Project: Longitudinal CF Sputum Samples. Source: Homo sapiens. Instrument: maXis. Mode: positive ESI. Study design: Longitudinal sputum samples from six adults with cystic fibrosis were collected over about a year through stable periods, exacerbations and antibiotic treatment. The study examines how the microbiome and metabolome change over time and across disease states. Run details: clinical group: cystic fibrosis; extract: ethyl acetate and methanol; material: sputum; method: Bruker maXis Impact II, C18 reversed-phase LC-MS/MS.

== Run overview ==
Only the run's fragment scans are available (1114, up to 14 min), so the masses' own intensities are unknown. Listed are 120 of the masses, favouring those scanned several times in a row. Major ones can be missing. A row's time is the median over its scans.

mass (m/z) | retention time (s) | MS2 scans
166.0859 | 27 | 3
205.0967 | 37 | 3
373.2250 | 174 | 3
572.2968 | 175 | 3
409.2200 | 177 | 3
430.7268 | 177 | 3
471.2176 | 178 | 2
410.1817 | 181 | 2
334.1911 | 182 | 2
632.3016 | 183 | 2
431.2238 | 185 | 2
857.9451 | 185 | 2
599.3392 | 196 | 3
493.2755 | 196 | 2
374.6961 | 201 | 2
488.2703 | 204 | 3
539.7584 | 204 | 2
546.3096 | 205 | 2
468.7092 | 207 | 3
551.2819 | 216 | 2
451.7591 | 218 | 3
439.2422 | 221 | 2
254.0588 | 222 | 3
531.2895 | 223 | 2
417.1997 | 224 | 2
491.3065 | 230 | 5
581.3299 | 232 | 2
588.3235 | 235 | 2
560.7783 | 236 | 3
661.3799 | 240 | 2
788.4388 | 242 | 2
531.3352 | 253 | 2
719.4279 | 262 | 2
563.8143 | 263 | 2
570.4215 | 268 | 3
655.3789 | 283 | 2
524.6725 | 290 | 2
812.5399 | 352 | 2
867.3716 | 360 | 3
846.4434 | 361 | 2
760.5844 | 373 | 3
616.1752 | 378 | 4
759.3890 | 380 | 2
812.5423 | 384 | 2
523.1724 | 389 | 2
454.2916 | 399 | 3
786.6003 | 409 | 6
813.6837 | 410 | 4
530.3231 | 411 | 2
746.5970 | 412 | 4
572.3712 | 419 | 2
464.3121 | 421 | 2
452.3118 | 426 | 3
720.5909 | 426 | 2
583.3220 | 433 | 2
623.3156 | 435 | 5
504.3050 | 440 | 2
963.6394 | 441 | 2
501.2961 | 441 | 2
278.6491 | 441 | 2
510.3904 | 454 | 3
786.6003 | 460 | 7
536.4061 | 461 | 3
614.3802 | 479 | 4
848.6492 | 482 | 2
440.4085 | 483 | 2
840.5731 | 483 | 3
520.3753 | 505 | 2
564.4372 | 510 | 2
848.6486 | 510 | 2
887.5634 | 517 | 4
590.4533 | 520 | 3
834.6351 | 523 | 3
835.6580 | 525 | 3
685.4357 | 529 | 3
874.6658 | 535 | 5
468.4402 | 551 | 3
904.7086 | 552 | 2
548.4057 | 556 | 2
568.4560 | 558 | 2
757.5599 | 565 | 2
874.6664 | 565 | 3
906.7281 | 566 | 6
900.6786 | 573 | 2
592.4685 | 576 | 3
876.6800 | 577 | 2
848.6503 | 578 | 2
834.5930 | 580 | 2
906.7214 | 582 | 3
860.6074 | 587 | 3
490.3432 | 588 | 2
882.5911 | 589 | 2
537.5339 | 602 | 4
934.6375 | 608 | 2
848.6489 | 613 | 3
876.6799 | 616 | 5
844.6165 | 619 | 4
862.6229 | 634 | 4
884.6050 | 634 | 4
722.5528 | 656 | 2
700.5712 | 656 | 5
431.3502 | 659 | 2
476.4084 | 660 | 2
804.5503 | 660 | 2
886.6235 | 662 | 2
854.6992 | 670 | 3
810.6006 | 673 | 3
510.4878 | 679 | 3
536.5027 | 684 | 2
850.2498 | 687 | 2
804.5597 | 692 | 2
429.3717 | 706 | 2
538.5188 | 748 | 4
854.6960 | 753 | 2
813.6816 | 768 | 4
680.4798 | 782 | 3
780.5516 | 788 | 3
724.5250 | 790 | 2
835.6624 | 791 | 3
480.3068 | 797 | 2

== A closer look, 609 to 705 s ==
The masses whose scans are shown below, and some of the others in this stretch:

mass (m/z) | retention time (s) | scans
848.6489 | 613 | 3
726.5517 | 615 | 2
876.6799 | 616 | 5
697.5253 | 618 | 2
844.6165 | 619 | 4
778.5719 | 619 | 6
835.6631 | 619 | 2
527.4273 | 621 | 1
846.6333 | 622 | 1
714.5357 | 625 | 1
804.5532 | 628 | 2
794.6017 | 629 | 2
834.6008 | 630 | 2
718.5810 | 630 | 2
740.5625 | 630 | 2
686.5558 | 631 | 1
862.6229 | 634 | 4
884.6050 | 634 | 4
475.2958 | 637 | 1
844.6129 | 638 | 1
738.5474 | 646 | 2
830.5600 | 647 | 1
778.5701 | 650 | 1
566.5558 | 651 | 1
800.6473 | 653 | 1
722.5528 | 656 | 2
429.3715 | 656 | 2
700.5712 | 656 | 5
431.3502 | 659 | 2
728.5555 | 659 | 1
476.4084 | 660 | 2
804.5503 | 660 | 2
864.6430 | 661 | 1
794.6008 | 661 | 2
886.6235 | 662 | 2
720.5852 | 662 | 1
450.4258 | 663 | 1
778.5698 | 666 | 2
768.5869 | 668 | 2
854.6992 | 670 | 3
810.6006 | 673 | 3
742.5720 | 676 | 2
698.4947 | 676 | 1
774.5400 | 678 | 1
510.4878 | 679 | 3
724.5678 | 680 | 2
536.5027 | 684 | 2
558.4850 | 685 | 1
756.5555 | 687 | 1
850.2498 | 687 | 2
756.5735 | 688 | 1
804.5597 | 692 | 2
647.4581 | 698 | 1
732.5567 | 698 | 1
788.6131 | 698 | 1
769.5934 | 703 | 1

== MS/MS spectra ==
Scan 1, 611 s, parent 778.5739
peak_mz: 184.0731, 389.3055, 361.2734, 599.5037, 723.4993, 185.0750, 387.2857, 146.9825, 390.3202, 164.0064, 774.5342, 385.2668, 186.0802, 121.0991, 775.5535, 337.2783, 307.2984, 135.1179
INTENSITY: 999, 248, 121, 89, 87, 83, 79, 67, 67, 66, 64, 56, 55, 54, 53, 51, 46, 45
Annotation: Ion C45H81NO7P+, likely [M+H]+ of C45H80NO7P; structure open. This scan alone may not settle the call. (p = 0.90).
Annotated peaks: 599.5037 = C39H67O4+; 389.3055 = C25H41O3+; 361.2734 = C23H37O3+; 307.2984 = C21H39O+

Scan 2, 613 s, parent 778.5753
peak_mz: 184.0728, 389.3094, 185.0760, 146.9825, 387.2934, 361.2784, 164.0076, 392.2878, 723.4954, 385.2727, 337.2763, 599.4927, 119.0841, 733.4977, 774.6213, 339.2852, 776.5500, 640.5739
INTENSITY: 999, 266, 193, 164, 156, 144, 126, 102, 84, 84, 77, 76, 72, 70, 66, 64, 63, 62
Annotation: Ion formula probably C45H81NO7P+. This scan alone may not settle the call.

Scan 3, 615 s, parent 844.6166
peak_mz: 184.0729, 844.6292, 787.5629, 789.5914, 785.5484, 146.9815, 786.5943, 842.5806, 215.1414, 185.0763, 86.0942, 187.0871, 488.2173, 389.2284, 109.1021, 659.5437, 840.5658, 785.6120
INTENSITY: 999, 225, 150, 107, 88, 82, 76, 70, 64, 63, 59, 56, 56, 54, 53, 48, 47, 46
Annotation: Ion formula probably C48H88NNaO7P+. (p = 0.87). Likely class: Glycerophospholipids. This scan alone may not settle the call.
Annotated peaks: 146.9815 = C2H5NaO4P+

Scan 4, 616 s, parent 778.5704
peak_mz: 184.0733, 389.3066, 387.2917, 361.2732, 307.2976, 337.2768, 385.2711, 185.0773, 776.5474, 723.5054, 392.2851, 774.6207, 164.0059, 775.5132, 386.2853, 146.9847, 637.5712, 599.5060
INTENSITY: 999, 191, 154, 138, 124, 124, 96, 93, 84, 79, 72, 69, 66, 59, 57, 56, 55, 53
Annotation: Ion C45H81NO7P+, likely [M+H]+ of C45H80NO7P; structure open. (p = 0.87).
Annotated peaks: 389.3066 = C28H39N+•; 387.2917 = C28H37N+•; 385.2711 = C18H42O6P+; 361.2732 = C23H37O3+; 337.2768 = C24H35N+•; 146.9847 = C4H4O4P+

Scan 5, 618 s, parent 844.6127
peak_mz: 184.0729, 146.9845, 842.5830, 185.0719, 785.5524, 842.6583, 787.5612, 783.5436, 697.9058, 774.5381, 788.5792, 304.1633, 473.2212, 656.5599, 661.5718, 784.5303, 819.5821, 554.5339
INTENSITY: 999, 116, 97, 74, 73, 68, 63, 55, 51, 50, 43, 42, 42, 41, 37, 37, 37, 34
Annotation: Ion formula probably C48H88NNaO7P+. This scan alone may not settle the call. (p = 0.84).
Annotated peaks: 787.5612 = C45H81NaO7P+; 774.5381 = C43H78NNaO7P+; 304.1633 = C12H28NNaO4P+; 146.9845 = C4H4O4P+

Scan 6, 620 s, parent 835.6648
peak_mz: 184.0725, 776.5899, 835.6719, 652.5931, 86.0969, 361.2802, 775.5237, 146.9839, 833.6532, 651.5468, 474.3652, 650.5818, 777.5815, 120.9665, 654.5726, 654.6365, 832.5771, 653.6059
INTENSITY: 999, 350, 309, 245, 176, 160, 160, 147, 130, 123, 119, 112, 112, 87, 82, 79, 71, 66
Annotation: Tentatively the lipid SM 44:5;O2 (C49H91N2O6P, [M+H]+). (p = 0.58).
Annotated peaks: 835.6719 = precursor; 651.5468 = C40H76O4P+; 650.5818 = C37H81NO5P+; 146.9839 = C4H4O4P+; 86.0969 = C5H12N+

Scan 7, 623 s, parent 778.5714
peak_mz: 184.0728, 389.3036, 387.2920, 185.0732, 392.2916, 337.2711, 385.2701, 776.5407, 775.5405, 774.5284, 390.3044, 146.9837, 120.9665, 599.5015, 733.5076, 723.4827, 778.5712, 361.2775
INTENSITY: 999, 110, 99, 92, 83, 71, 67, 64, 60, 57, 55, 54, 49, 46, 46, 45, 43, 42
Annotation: Ion formula probably C45H81NO7P+.
Annotated peaks: 778.5712 = precursor; 599.5015 = C39H67O4+; 392.2916 = C20H43NO4P+; 389.3036 = C25H41O3+; 385.2701 = C18H42O6P+; 146.9837 = C4H4O4P+

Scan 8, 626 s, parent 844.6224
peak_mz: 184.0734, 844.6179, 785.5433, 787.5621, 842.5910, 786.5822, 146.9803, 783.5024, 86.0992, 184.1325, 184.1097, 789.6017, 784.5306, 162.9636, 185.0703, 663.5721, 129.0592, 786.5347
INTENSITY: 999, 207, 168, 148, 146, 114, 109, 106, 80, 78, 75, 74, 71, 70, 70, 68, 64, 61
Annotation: Tentatively the lipid PC 42:6 (C50H88NO8P, [M+H-H2O]+). This scan alone may not settle the call. (p = 0.69).
Annotated peaks: 844.6179 = precursor; 787.5621 = C47H80O7P+; 785.5433 = C47H78O7P+; 184.1325 = C10H18NO2+; 184.1097 = C6H19NO3P+

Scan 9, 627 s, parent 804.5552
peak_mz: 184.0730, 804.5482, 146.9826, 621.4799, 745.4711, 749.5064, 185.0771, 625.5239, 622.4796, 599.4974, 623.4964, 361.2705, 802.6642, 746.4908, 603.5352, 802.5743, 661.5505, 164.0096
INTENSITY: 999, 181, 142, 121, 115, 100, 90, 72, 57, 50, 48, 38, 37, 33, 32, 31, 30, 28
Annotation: Ion C46H79NO8P+, likely [M+H]+ of C46H78NO8P; structure open. (p = 0.88)

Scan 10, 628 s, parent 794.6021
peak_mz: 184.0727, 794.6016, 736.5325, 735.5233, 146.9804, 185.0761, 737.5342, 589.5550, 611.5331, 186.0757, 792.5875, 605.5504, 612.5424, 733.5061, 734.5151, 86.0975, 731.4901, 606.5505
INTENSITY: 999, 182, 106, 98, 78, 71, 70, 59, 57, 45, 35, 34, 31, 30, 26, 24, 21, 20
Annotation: Likely the lipid PC O-38:5 (C46H84NO7P, [M+H]+). This scan alone may not settle the call. (p = 0.71).
Annotated peaks: 794.6016 = precursor; 589.5550 = C39H73O3+

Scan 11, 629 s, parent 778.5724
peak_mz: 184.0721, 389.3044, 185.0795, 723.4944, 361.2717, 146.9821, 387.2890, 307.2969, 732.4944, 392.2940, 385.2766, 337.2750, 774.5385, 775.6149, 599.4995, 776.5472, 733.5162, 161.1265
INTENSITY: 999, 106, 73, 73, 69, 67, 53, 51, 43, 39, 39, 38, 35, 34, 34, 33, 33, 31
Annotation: Ion C45H81NO7P+, likely [M+H]+ of C45H80NO7P; structure open. (p = 0.72).
Annotated peaks: 389.3044 = C25H41O3+; 387.2890 = C25H39O3+; 361.2717 = C23H37O3+; 185.0795 = C9H13O4+

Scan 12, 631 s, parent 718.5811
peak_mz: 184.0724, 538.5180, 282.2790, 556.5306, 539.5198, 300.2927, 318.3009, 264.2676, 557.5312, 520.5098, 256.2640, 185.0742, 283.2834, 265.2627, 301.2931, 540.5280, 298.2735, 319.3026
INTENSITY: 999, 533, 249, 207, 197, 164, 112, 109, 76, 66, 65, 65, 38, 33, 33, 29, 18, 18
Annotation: Precursor loses C6H10O5 to 556.5306, C6H12O6 to 538.5180.

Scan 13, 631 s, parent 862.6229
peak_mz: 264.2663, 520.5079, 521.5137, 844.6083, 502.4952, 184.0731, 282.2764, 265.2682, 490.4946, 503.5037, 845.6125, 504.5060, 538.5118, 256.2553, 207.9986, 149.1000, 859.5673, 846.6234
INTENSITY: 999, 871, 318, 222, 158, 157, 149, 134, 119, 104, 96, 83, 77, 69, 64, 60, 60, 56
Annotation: The ion is C46H88NO13+. This scan alone may not settle the call.

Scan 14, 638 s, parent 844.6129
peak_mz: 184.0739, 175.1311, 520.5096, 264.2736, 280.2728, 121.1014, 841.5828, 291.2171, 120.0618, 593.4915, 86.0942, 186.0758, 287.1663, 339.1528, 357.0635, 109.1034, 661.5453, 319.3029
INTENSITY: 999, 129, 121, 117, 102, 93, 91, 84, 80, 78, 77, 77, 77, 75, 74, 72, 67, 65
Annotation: Precursor loses C12H20O10 to 520.5096. Low-mass fragments fit 121.1014 C9H13+.

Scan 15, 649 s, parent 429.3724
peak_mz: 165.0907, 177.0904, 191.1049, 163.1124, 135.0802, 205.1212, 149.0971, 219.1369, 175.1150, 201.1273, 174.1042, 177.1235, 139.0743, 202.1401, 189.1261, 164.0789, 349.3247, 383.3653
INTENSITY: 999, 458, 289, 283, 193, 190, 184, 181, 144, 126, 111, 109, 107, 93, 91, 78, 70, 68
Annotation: The ion is C29H49O2+. This scan alone may not settle the call. (p = 0.97).
Annotated peaks: 383.3653 = C28H47+; 219.1369 = C14H19O2+; 205.1212 = C13H17O2+; 201.1273 = C14H17O+; 189.1261 = C13H17O+; 177.0904 = C11H13O2+; 174.1042 = C12H14O+•; 165.0907 = C10H13O2+; 163.1124 = C11H15O+; 139.0743 = C8H11O2+; 135.0802 = C9H11O+

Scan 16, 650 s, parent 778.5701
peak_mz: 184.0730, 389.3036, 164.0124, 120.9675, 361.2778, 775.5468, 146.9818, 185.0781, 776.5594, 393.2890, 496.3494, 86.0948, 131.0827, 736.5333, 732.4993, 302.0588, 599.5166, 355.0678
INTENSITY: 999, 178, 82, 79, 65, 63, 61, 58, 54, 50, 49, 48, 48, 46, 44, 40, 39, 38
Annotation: Ion C45H81NO7P+, likely [M+H]+ of C45H80NO7P; structure open. This scan alone may not settle the call. (p = 0.83).
Annotated peaks: 389.3036 = C25H41O3+; 120.9675 = C2H2O4P+

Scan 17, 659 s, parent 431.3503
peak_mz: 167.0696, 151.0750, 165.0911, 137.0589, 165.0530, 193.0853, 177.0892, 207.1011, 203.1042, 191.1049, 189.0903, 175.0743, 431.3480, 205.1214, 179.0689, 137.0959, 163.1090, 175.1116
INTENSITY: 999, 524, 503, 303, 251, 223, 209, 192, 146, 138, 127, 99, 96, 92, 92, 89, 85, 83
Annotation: Ion C28H47O3+, likely [M+H]+ of C28H46O3; structure open. (p = 0.71).
Structure candidates for C28H46O3 [M+H]+, most likely first: CC1=C(C)C2=C(CCC(C)(CCCC(C)CCCC(C)CCCC(C)C)O2)C(=O)C1=O, p=11%; CC(=CCC1=C(O)C(C)=C(C)C(=O)C1=O)CCCC(C)CCCC(C)CCCC(C)C, p=6%; Cc1c(O)cc2c(c1C)OC(C)(CCCC(C)CCCC(C)CCCC(C)C)CC2=O, p=5%; Cc1c(O)cc2c(c1C=O)OC(C)(CCCC(C)CCCC(C)CCCC(C)C)CC2, p=3%; not listed, p=75%
Annotated peaks: 431.3480 = precursor; 207.1011 = C12H15O3+; 205.1214 = C13H17O2+; 193.0853 = C11H13O3+; 189.0903 = C12H13O2+; 175.1116 = C12H15O+; 175.0743 = C11H11O2+; 167.0696 = C9H11O3+; 165.0911 = C10H13O2+; 151.0750 = C9H11O2+; 137.0959 = C9H13O+; 137.0589 = C8H9O2+

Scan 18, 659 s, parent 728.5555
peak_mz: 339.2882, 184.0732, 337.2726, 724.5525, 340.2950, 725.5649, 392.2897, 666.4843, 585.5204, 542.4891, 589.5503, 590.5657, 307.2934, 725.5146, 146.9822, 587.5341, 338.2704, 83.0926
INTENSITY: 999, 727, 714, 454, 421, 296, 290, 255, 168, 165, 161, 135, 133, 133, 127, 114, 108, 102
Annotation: Ion formula probably C41H79NO7P+.

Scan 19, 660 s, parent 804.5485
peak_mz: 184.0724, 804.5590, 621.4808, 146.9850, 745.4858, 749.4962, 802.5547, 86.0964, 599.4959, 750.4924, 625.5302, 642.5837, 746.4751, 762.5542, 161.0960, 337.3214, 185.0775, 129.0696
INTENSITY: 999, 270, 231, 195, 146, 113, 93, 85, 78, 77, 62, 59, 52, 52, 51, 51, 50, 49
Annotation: Ion formula probably C44H80NNaO8P+. (p = 0.58).
Annotated peaks: 804.5590 = precursor; 749.4962 = C40H73NNaO8P+•; 161.0960 = C11H13O+; 129.0696 = C10H9+; 86.0964 = C5H12N+

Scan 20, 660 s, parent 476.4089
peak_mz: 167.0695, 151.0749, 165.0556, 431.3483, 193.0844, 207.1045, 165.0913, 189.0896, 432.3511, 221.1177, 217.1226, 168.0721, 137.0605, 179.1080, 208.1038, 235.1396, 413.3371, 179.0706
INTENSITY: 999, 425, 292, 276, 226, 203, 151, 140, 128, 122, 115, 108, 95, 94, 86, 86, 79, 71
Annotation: Ion formula probably C30H54NO3+. This scan alone may not settle the call. (p = 0.85).
Annotated peaks: 221.1177 = C13H17O3+; 217.1226 = C14H17O2+; 179.0706 = C10H11O3+; 167.0695 = C9H11O3+; 165.0913 = C10H13O2+; 151.0749 = C9H11O2+

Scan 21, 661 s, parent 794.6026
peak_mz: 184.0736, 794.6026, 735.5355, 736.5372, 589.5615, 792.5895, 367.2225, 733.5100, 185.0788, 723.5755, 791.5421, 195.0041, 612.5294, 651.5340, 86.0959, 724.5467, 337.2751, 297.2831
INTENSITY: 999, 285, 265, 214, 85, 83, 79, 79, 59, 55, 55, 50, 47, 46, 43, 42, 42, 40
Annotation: Ion C46H85NO7P+, likely [M+H]+ of C46H84NO7P; structure open. (p = 0.74).
Annotated peaks: 794.6026 = precursor; 736.5372 = C43H77O7P+•; 651.5340 = C43H71O4+; 367.2225 = C17H36O6P+; 195.0041 = C5H8O6P+; 86.0959 = C5H12N+

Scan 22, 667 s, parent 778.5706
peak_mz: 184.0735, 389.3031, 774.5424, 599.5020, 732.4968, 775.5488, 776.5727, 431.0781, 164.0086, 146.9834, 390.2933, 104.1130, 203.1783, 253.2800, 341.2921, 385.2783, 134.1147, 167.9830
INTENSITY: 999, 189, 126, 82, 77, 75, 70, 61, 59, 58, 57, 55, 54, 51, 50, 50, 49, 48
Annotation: Ion C45H81NO7P+, likely [M+H]+ of C45H80NO7P; structure open. This scan alone may not settle the call. (p = 0.76).
Annotated peaks: 599.5020 = C39H67O4+; 389.3031 = C25H41O3+; 203.1783 = C15H23+; 146.9834 = C4H4O4P+

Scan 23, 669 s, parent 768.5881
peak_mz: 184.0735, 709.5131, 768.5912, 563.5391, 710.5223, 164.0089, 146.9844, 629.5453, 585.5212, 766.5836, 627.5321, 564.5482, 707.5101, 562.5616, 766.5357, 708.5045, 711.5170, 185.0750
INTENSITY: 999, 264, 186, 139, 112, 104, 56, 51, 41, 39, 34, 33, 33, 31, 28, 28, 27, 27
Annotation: Ion formula probably C44H83NO7P+. This scan alone may not settle the call. (p = 0.73).
Annotated peaks: 768.5912 = precursor; 710.5223 = C41H75O7P+•; 709.5131 = C41H74O7P+; 585.5212 = C39H69O3+; 563.5391 = C37H71O3+; 146.9844 = C4H4O4P+

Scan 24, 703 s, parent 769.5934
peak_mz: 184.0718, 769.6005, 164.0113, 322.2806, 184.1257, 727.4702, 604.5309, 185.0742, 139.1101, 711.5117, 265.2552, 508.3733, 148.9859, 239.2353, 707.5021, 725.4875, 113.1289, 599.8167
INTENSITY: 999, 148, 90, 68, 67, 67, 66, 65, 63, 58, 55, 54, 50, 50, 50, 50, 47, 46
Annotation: Ion formula probably C44H83NO7P+. What was isolated is the M+1 isotope of that ion. (p = 0.66)

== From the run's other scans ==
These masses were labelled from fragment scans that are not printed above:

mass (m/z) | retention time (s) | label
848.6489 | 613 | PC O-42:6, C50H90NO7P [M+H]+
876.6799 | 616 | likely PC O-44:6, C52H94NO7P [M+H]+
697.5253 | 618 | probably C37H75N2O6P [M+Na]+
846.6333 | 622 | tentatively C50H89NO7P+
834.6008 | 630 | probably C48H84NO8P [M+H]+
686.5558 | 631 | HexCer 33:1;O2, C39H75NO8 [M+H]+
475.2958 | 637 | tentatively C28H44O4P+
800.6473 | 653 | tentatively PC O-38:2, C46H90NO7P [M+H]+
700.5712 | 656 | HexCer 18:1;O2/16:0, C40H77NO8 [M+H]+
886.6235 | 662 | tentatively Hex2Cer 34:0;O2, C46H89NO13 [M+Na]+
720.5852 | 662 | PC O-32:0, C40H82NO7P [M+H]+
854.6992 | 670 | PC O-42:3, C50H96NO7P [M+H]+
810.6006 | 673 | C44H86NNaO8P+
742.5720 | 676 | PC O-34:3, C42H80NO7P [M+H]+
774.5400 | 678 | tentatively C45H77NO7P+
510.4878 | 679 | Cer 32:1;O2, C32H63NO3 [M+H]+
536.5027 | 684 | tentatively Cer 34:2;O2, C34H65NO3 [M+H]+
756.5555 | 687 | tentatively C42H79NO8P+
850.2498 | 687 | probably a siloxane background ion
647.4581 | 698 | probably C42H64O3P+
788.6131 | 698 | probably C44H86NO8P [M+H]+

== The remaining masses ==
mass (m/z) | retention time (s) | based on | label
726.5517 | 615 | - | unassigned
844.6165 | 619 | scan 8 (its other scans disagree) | tentatively PC 42:6, C50H88NO8P [M+H-H2O]+
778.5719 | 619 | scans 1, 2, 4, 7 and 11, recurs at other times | probably C45H80NO7P [M+H]+ (perhaps background, or a peak's tail)
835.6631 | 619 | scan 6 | tentatively SM 44:5;O2, C49H91N2O6P [M+H]+
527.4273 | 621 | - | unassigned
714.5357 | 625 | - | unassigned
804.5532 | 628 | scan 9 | probably C46H78NO8P [M+H]+
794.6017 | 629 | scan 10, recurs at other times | likely PC O-38:5, C46H84NO7P [M+H]+ (perhaps background, or a peak's tail)
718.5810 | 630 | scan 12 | unassigned
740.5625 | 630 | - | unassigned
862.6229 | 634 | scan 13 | probably C46H88NO13+
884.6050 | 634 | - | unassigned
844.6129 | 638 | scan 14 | unassigned
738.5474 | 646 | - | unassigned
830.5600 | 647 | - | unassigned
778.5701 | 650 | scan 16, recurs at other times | probably C45H80NO7P [M+H]+ (perhaps background, or a peak's tail)
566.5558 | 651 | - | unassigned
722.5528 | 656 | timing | probably [M+Na]+ of the molecule that gives 700.5712 (HexCer 18:1;O2/16:0)
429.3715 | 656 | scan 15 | probably C29H49O2+
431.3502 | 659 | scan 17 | probably C28H46O3 [M+H]+
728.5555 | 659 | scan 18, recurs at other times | tentatively C41H79NO7P+ (perhaps background, or a peak's tail)
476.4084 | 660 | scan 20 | tentatively C30H54NO3+
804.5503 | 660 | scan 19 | tentatively C44H80NNaO8P+
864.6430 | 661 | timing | probably [M+H]+ of the molecule that gives 886.6235 (tentatively Hex2Cer 34:0;O2)
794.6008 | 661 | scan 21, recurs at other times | probably C46H84NO7P [M+H]+ (perhaps background, or a peak's tail)
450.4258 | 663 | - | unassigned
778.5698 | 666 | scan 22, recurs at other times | probably C45H80NO7P [M+H]+ (perhaps background, or a peak's tail)
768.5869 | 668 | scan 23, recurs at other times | tentatively C44H83NO7P+ (perhaps background, or a peak's tail)
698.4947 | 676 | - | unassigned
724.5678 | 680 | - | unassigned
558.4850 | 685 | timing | probably [M+Na]+ of the molecule that gives 536.5027 (tentatively Cer 34:2;O2)
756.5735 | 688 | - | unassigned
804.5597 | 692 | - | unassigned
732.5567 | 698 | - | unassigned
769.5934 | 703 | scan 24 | perhaps an isotope peak of C44H83NO7P+

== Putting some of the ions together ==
- At 656 s, 2 masses probably come from one molecule, HexCer 18:1;O2/16:0 (C40H77NO8): 700.5712 [M+H]+ and 722.5528 [M+Na]+.
- At 662 s, 2 masses probably come from one molecule, tentatively Hex2Cer 34:0;O2 (C46H89NO13): 886.6235 [M+Na]+ and 864.6430 [M+H]+.
- At 684 s, 2 masses probably come from one molecule, tentatively Cer 34:2;O2 (C34H65NO3): 536.5027 [M+H]+ and 558.4850 [M+Na]+.